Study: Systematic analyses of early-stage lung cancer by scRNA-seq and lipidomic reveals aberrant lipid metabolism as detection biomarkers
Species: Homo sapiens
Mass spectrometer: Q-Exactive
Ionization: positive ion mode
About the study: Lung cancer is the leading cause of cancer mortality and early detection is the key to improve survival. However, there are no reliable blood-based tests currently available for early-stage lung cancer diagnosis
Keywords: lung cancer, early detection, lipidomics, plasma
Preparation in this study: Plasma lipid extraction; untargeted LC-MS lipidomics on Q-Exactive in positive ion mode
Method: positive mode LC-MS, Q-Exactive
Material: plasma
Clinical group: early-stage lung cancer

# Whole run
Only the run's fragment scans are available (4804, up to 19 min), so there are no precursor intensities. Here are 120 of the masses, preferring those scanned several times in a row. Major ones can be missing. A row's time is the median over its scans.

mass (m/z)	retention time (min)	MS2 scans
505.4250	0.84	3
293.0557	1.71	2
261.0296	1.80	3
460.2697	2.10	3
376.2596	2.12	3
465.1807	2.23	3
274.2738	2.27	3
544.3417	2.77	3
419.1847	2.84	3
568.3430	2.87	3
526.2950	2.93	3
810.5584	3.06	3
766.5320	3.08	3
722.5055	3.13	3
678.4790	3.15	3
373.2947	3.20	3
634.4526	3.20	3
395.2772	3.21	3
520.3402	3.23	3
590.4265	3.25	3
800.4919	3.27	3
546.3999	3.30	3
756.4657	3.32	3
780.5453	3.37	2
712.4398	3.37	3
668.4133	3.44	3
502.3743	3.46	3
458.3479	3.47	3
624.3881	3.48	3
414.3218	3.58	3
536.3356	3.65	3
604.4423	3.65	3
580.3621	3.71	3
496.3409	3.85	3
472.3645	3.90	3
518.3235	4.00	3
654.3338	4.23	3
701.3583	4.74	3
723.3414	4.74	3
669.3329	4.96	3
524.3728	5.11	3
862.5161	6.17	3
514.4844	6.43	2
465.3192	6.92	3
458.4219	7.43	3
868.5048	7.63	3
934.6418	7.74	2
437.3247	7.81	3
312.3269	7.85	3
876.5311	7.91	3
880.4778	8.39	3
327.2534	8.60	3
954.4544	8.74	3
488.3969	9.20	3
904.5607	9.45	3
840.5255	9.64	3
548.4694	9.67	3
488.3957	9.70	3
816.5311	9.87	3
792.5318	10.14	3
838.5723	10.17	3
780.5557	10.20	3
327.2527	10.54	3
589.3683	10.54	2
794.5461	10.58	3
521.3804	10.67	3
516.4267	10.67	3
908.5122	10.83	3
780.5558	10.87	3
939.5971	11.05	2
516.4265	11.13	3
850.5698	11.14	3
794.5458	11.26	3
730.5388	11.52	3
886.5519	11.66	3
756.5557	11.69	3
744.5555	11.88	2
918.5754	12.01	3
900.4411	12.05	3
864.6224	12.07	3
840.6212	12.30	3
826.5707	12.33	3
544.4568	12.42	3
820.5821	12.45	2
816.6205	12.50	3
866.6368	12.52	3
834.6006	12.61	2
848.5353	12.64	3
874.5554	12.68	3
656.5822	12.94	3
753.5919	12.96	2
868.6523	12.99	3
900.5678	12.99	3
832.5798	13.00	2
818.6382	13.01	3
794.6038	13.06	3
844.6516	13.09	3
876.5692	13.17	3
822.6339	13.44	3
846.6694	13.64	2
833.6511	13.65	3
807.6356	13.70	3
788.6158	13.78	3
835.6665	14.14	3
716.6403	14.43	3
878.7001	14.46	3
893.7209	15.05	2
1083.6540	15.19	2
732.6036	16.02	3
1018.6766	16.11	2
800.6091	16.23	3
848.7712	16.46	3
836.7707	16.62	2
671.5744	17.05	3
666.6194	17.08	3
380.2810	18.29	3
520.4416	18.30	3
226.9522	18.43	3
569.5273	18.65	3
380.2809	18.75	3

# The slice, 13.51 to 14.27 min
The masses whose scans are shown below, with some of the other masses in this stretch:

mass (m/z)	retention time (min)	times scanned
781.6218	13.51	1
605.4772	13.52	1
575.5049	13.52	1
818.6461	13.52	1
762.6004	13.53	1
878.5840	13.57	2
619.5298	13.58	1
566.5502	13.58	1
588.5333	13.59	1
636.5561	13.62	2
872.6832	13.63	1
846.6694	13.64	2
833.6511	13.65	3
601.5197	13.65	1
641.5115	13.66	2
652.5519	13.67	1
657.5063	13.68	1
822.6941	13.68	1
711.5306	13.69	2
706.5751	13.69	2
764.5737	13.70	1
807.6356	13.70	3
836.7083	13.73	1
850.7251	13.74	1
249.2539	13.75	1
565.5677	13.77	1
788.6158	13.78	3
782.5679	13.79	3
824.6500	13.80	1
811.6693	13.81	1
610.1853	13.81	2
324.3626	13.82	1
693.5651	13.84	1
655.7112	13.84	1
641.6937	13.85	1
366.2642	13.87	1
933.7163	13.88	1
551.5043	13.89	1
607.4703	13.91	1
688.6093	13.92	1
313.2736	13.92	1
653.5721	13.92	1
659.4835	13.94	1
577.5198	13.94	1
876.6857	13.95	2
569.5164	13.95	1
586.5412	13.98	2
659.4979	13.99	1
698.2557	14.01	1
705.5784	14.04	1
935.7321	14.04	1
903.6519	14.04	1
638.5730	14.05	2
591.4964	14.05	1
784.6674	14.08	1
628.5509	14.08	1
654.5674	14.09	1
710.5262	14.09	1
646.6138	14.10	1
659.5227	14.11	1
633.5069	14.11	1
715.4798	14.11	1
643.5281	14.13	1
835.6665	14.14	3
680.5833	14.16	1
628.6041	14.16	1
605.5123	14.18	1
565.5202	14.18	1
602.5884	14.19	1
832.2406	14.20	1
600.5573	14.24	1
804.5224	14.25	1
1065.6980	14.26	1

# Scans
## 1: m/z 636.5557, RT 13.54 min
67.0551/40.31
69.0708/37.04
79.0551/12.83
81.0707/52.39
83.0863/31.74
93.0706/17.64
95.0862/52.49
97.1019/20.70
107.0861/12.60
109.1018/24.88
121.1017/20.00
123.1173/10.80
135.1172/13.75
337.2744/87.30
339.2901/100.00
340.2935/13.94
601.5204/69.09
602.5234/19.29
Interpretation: The fragments point to diacylglycerol: DG 18:1_18:2, C39H70O5, [M+NH4]+.

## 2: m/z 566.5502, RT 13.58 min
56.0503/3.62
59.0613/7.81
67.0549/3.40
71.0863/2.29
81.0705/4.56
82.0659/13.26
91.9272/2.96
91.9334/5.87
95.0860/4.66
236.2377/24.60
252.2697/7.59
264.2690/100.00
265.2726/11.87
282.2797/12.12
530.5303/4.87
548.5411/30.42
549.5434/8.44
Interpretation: Lipid: Cer 18:1;O2/18:0 (C36H71NO3, [M+H]+).

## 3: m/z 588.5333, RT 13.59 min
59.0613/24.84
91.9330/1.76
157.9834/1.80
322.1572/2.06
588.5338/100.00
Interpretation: Elutes with scan 2, and the two masses fit one molecule, C36H71NO3, as [M+H]+ there and [M+Na]+ here. The ion is then C36H71NNaO3+.

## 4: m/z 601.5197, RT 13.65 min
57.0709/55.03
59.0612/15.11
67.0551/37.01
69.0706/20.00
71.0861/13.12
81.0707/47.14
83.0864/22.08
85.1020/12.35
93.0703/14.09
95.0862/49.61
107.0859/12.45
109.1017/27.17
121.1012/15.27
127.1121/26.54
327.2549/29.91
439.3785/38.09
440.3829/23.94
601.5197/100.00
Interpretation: Elutes with scan 1, and together they fit one molecule, C39H70O5, as [M+NH4]+ there and [M+H-H2O]+ here. From this scan alone: Tentative formulas, best first: C34H69N2O6+, score 0.08. Small ions: 109.1017 C8H13+, 95.0862 C7H11+, 81.0707 C6H9+, 67.0551 C5H7+, 57.0709 C4H9+.

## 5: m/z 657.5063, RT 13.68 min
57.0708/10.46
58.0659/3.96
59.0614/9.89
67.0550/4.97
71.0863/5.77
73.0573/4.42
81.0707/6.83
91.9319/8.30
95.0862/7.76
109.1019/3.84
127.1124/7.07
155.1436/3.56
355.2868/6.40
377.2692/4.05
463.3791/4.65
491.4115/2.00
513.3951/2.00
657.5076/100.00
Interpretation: Likely formula C39H70O6 ([M+Na]+, ion C39H70NaO6+). (p = 0.97)

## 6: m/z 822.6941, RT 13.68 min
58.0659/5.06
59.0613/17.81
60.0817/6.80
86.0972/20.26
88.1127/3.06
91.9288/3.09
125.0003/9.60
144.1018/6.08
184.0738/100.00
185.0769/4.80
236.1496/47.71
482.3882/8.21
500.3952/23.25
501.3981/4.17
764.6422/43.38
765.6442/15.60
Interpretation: Small ions: 86.0972 C5H12N+, 60.0817 C3H10N+, 59.0613 C2H7N2+, 58.0659 C3H8N+.

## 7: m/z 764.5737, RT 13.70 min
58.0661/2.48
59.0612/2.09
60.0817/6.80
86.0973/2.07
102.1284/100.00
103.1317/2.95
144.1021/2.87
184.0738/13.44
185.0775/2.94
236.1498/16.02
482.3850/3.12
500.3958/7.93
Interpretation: Small ions: 102.1284 C6H16N+, 60.0817 C3H10N+.

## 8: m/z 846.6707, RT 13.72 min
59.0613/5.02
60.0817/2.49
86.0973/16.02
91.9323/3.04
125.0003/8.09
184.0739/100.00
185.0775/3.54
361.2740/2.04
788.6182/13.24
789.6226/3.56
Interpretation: Small ions: 86.0973 C5H12N+, 59.0613 C2H7N2+.

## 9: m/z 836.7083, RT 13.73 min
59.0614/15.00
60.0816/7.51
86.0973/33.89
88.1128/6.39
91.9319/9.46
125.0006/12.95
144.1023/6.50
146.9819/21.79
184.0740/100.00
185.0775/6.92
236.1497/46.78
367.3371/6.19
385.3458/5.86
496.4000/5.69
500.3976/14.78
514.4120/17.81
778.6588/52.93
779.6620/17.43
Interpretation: Small ions: 88.1128 C5H14N+, 86.0973 C5H12N+, 60.0816 C3H10N+, 59.0614 C2H7N2+.

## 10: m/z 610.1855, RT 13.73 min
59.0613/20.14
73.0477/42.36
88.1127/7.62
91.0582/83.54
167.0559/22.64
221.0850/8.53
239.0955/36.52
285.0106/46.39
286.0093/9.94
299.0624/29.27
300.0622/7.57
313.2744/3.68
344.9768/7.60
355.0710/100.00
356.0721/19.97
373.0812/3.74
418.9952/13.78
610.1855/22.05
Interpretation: Likely siloxane background ion. (p = 0.95)

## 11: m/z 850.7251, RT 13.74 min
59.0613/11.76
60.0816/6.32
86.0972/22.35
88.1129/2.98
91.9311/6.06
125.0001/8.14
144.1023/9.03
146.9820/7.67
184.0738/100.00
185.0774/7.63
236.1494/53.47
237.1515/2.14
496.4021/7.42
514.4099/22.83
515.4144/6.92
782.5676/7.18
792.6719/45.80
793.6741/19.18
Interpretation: Small ions: 86.0972 C5H12N+, 60.0816 C3H10N+, 59.0613 C2H7N2+.

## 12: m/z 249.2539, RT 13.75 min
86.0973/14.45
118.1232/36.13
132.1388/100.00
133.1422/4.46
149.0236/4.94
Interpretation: Small ions: 132.1388 C7H18NO+, 118.1232 C6H16NO+.

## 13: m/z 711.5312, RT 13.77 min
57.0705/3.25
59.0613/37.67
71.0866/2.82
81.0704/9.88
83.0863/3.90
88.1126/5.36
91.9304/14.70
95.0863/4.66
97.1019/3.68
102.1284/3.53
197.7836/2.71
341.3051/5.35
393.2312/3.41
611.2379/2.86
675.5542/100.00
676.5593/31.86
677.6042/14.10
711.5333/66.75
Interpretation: Neutral losses: HCl to 675.5542. Small ions: 88.1126 C5H14N+, 81.0704 C6H9+, 59.0613 C2H7N2+.

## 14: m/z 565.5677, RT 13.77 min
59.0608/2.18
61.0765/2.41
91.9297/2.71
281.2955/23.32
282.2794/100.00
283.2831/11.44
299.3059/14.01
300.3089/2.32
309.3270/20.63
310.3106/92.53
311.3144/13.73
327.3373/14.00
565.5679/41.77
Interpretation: [M+H]+ of C36H72N2O2; probably N-[2-(hexadecanoylamino)ethyl]octadecanamide, CCCCCCCCCCCCCCCCCC(=O)NCCNC(=O)CCCCCCCCCCCCCCC or a near isomer. (p = 0.73) Likely class: Fatty Acyls.

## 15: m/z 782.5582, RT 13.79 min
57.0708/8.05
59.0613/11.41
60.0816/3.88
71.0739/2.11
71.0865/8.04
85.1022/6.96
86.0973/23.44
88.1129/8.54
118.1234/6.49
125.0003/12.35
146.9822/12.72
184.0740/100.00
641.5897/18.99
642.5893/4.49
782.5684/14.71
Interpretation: Small ions: 88.1129 C5H14N+, 86.0973 C5H12N+, 71.0865 C5H11+, 59.0613 C2H7N2+, 57.0708 C4H9+.

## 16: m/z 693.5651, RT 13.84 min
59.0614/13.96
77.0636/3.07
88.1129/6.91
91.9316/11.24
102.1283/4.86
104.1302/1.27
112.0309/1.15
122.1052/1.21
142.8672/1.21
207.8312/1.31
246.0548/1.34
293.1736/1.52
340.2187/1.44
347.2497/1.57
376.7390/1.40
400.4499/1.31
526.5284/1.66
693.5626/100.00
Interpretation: Ion formula C40H78NaO7+; adduct and structure open. This ion alone may not settle the call.

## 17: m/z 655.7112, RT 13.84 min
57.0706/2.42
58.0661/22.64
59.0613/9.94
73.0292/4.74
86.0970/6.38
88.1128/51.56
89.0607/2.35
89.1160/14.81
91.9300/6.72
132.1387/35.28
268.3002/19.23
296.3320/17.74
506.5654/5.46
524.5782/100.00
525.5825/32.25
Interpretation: Small ions: 132.1387 C7H18NO+, 88.1128 C5H14N+, 86.0970 C5H12N+, 59.0613 C2H7N2+, 58.0661 C3H8N+.

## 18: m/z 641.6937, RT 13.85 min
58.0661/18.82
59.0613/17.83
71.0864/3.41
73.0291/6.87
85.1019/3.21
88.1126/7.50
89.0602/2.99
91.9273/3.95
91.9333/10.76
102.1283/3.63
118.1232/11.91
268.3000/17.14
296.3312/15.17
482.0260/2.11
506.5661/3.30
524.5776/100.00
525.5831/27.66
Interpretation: Small ions: 118.1232 C6H16NO+, 88.1126 C5H14N+, 73.0291 C3H5O2+, 59.0613 C2H7N2+, 58.0661 C3H8N+.

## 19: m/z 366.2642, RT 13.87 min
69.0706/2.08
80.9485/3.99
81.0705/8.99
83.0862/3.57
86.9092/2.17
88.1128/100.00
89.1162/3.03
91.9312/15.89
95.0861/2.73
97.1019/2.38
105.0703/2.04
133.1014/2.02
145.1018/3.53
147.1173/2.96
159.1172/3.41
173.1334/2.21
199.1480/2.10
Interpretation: Best ion formula, uncertain: C21H36NO4+. (p = 0.85)

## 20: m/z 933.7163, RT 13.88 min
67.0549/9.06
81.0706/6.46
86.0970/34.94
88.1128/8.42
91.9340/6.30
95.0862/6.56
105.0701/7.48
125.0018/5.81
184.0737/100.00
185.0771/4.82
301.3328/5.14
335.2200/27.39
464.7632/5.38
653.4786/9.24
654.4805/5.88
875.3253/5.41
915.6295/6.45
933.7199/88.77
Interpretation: Small ions: 105.0701 C8H9+, 95.0862 C7H11+, 88.1128 C5H14N+, 86.0970 C5H12N+, 67.0549 C5H7+.

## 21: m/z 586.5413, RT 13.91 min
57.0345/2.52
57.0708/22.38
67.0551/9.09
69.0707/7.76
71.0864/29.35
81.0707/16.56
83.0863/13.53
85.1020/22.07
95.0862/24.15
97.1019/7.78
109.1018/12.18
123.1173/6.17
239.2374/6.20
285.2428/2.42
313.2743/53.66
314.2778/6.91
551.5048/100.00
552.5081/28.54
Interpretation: The fragments point to diacylglycerol: DG 16:0_16:0, C35H68O5, [M+NH4]+.

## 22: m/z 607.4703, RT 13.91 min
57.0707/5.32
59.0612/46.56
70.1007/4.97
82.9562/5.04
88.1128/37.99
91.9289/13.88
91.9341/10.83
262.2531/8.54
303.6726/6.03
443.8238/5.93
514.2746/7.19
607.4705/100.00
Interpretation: Elutes with scan 21, and the two masses fit one molecule, C35H68O5, as [M+NH4]+ there and [M+K]+ here. The ion is then C35H68KO5+.

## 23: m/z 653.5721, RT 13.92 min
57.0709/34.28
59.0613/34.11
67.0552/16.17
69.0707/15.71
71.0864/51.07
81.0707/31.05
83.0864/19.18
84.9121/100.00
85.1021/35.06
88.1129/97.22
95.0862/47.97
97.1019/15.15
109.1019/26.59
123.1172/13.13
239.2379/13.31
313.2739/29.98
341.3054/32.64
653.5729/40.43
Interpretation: Best ion formula, uncertain: C40H77O6+. (p = 0.53)

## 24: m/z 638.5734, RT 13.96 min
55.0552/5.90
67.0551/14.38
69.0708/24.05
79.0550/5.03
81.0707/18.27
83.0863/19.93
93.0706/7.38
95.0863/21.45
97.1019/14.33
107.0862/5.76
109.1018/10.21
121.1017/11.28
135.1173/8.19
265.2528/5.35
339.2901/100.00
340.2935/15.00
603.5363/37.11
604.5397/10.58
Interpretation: The fragments point to diacylglycerol: DG 18:1_18:1, C39H72O5, [M+NH4]+.

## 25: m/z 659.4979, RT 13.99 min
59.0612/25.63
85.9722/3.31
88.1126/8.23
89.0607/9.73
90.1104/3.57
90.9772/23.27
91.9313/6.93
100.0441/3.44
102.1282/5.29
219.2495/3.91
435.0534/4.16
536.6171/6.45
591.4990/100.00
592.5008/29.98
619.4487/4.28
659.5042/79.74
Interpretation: Elutes with scan 24, and the two masses fit one molecule, C39H72O5, as [M+NH4]+ there and [M+K]+ here. From this scan alone: Small ions: 102.1282 C6H16N+, 89.0607 C4H9O2+, 88.1126 C5H14N+, 59.0612 C2H7N2+.

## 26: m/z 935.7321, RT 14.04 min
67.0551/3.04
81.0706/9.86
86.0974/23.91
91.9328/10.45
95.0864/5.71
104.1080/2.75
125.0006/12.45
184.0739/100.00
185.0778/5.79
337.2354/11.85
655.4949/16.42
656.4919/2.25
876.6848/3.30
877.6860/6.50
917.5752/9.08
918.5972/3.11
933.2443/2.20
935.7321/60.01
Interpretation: Small ions: 95.0864 C7H11+, 86.0974 C5H12N+, 81.0706 C6H9+.

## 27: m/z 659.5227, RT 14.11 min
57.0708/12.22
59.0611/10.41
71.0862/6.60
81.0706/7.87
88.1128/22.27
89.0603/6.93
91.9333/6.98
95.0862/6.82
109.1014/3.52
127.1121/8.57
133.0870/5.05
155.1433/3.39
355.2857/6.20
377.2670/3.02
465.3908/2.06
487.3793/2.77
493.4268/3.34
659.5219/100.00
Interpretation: Ion formula C39H72NaO6+; adduct and structure open. (p = 0.98) Likely class: Glycerolipids.

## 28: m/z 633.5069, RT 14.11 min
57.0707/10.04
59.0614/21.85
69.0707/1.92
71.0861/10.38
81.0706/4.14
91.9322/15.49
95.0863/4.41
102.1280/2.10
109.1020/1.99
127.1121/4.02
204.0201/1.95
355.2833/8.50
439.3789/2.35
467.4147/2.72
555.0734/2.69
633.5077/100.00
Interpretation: Ion formula C37H70NaO6+; adduct and structure open. (p = 0.97) Likely class: Glycerolipids. This ion alone may not settle the call.

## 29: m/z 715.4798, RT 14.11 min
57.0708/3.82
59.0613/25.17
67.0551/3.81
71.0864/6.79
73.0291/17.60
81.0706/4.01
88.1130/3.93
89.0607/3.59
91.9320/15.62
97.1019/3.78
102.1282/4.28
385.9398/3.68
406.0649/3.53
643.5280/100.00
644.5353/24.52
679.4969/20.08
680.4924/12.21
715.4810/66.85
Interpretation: Small ions: 73.0291 C3H5O2+, 71.0864 C5H11+, 59.0613 C2H7N2+.

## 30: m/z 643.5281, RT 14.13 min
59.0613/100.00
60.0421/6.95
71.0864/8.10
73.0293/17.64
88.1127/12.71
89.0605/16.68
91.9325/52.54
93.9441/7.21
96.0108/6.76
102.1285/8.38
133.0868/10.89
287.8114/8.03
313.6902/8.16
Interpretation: Ion formula C39H72NaO5+; adduct and structure open. This ion alone may not settle the call.

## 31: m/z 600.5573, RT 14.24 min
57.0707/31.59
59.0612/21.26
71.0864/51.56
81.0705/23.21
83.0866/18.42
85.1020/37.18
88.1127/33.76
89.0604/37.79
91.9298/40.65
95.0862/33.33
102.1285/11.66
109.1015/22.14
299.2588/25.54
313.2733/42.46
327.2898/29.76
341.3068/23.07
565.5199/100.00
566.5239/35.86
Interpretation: Best ion formula, uncertain: C36H74NO5+. (p = 0.79) Likely class: Glycerolipids.

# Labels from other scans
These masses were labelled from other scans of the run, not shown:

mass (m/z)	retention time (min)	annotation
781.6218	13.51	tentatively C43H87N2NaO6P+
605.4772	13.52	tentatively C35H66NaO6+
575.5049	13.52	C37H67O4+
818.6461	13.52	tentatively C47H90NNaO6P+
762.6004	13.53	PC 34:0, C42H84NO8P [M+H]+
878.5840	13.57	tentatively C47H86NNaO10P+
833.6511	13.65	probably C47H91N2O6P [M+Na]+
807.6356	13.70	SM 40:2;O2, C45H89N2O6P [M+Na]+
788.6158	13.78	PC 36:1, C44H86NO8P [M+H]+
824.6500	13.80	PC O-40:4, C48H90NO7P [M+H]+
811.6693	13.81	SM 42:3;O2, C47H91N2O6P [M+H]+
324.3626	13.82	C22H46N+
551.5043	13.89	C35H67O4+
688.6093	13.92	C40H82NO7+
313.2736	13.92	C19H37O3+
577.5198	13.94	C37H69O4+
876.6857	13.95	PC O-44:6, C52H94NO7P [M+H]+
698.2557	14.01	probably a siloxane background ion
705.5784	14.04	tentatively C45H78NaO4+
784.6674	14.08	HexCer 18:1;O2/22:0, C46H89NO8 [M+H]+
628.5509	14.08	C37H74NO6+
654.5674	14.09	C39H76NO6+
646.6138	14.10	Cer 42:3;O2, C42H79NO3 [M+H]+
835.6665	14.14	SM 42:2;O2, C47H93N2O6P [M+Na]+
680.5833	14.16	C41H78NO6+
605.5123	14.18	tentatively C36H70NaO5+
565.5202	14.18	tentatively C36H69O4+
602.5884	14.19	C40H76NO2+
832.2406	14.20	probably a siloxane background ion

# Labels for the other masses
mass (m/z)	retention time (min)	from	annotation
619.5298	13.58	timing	probably [M+H]+ of the molecule that gives 636.5561 (DG 18:1_18:2)
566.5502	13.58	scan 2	Cer 18:1;O2/18:0, C36H71NO3 [M+H]+
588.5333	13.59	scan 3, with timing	probably [M+Na]+ of the molecule that gives 566.5502 (Cer 18:1;O2/18:0)
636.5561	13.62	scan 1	DG 18:1_18:2, C39H70O5 [M+NH4]+
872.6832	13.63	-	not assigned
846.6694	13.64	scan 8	not assigned
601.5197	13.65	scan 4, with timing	probably [M+H-H2O]+ of the molecule that gives 636.5561 (DG 18:1_18:2)
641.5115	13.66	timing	probably [M+Na]+ of the molecule that gives 636.5561 (DG 18:1_18:2)
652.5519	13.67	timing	probably [M+NH4]+ of the molecule that gives 657.5063 (C39H70O6)
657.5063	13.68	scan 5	probably C39H70O6 [M+Na]+
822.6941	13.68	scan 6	not assigned
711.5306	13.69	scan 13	not assigned
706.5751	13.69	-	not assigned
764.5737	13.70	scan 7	not assigned
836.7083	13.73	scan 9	not assigned
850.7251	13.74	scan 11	not assigned
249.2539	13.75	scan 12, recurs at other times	not assigned (perhaps background, or a peak's tail)
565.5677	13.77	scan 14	likely N-[2-(hexadecanoylamino)ethyl]octadecanamide or an isomer, C36H72N2O2 [M+H]+, usually a lab contaminant
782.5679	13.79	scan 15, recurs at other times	not assigned (perhaps background, or a peak's tail)
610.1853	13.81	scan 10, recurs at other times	probably a siloxane background ion (perhaps background, or a peak's tail)
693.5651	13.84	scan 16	probably C40H78NaO7+
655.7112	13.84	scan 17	not assigned
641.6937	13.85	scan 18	not assigned
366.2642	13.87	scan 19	tentatively C21H36NO4+
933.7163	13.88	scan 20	not assigned
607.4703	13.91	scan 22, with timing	probably [M+K]+ of the molecule that gives 586.5412 (DG 16:0_16:0)
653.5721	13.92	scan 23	tentatively C40H77O6+
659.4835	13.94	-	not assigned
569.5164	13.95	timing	probably [M+H]+ of the molecule that gives 586.5412 (DG 16:0_16:0)
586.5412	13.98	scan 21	DG 16:0_16:0, C35H68O5 [M+NH4]+
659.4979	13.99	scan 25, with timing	probably [M+K]+ of the molecule that gives 638.5730 (DG 18:1_18:1)
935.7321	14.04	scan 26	not assigned
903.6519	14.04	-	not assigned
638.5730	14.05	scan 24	DG 18:1_18:1, C39H72O5 [M+NH4]+
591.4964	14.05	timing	probably [M+Na]+ of the molecule that gives 586.5412 (DG 16:0_16:0)
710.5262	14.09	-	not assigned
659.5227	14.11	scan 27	C39H72NaO6+
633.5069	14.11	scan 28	probably C37H70NaO6+
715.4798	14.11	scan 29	not assigned
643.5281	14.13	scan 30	probably C39H72NaO5+
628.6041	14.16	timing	probably [M+H-H2O]+ of the molecule that gives 646.6138 (Cer 42:3;O2)
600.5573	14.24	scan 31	tentatively C36H74NO5+
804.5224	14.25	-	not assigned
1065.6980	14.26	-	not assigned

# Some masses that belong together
- At 13.58 min, 2 masses probably come from one molecule, Cer 18:1;O2/18:0 (C36H71NO3): 566.5502 [M+H]+ and 588.5333 [M+Na]+.
- At 13.62 min, 4 masses probably come from one molecule, DG 18:1_18:2 (C39H70O5): 636.5561 [M+NH4]+, 619.5298 [M+H]+, 641.5115 [M+Na]+ and 601.5197 [M+H-H2O]+.
- At 13.68 min, 2 masses probably come from one molecule, C39H70O6: 657.5063 [M+Na]+ and 652.5519 [M+NH4]+.
- At 13.98 min, 4 masses probably come from one molecule, DG 16:0_16:0 (C35H68O5): 586.5412 [M+NH4]+, 569.5164 [M+H]+, 591.4964 [M+Na]+ and 607.4703 [M+K]+.
- At 14.05 min, 2 masses probably come from one molecule, DG 18:1_18:1 (C39H72O5): 638.5730 [M+NH4]+ and 659.4979 [M+K]+.
- At 14.10 min, 2 masses probably come from one molecule, Cer 42:3;O2 (C42H79NO3): 646.6138 [M+H]+ and 628.6041 [M+H-H2O]+.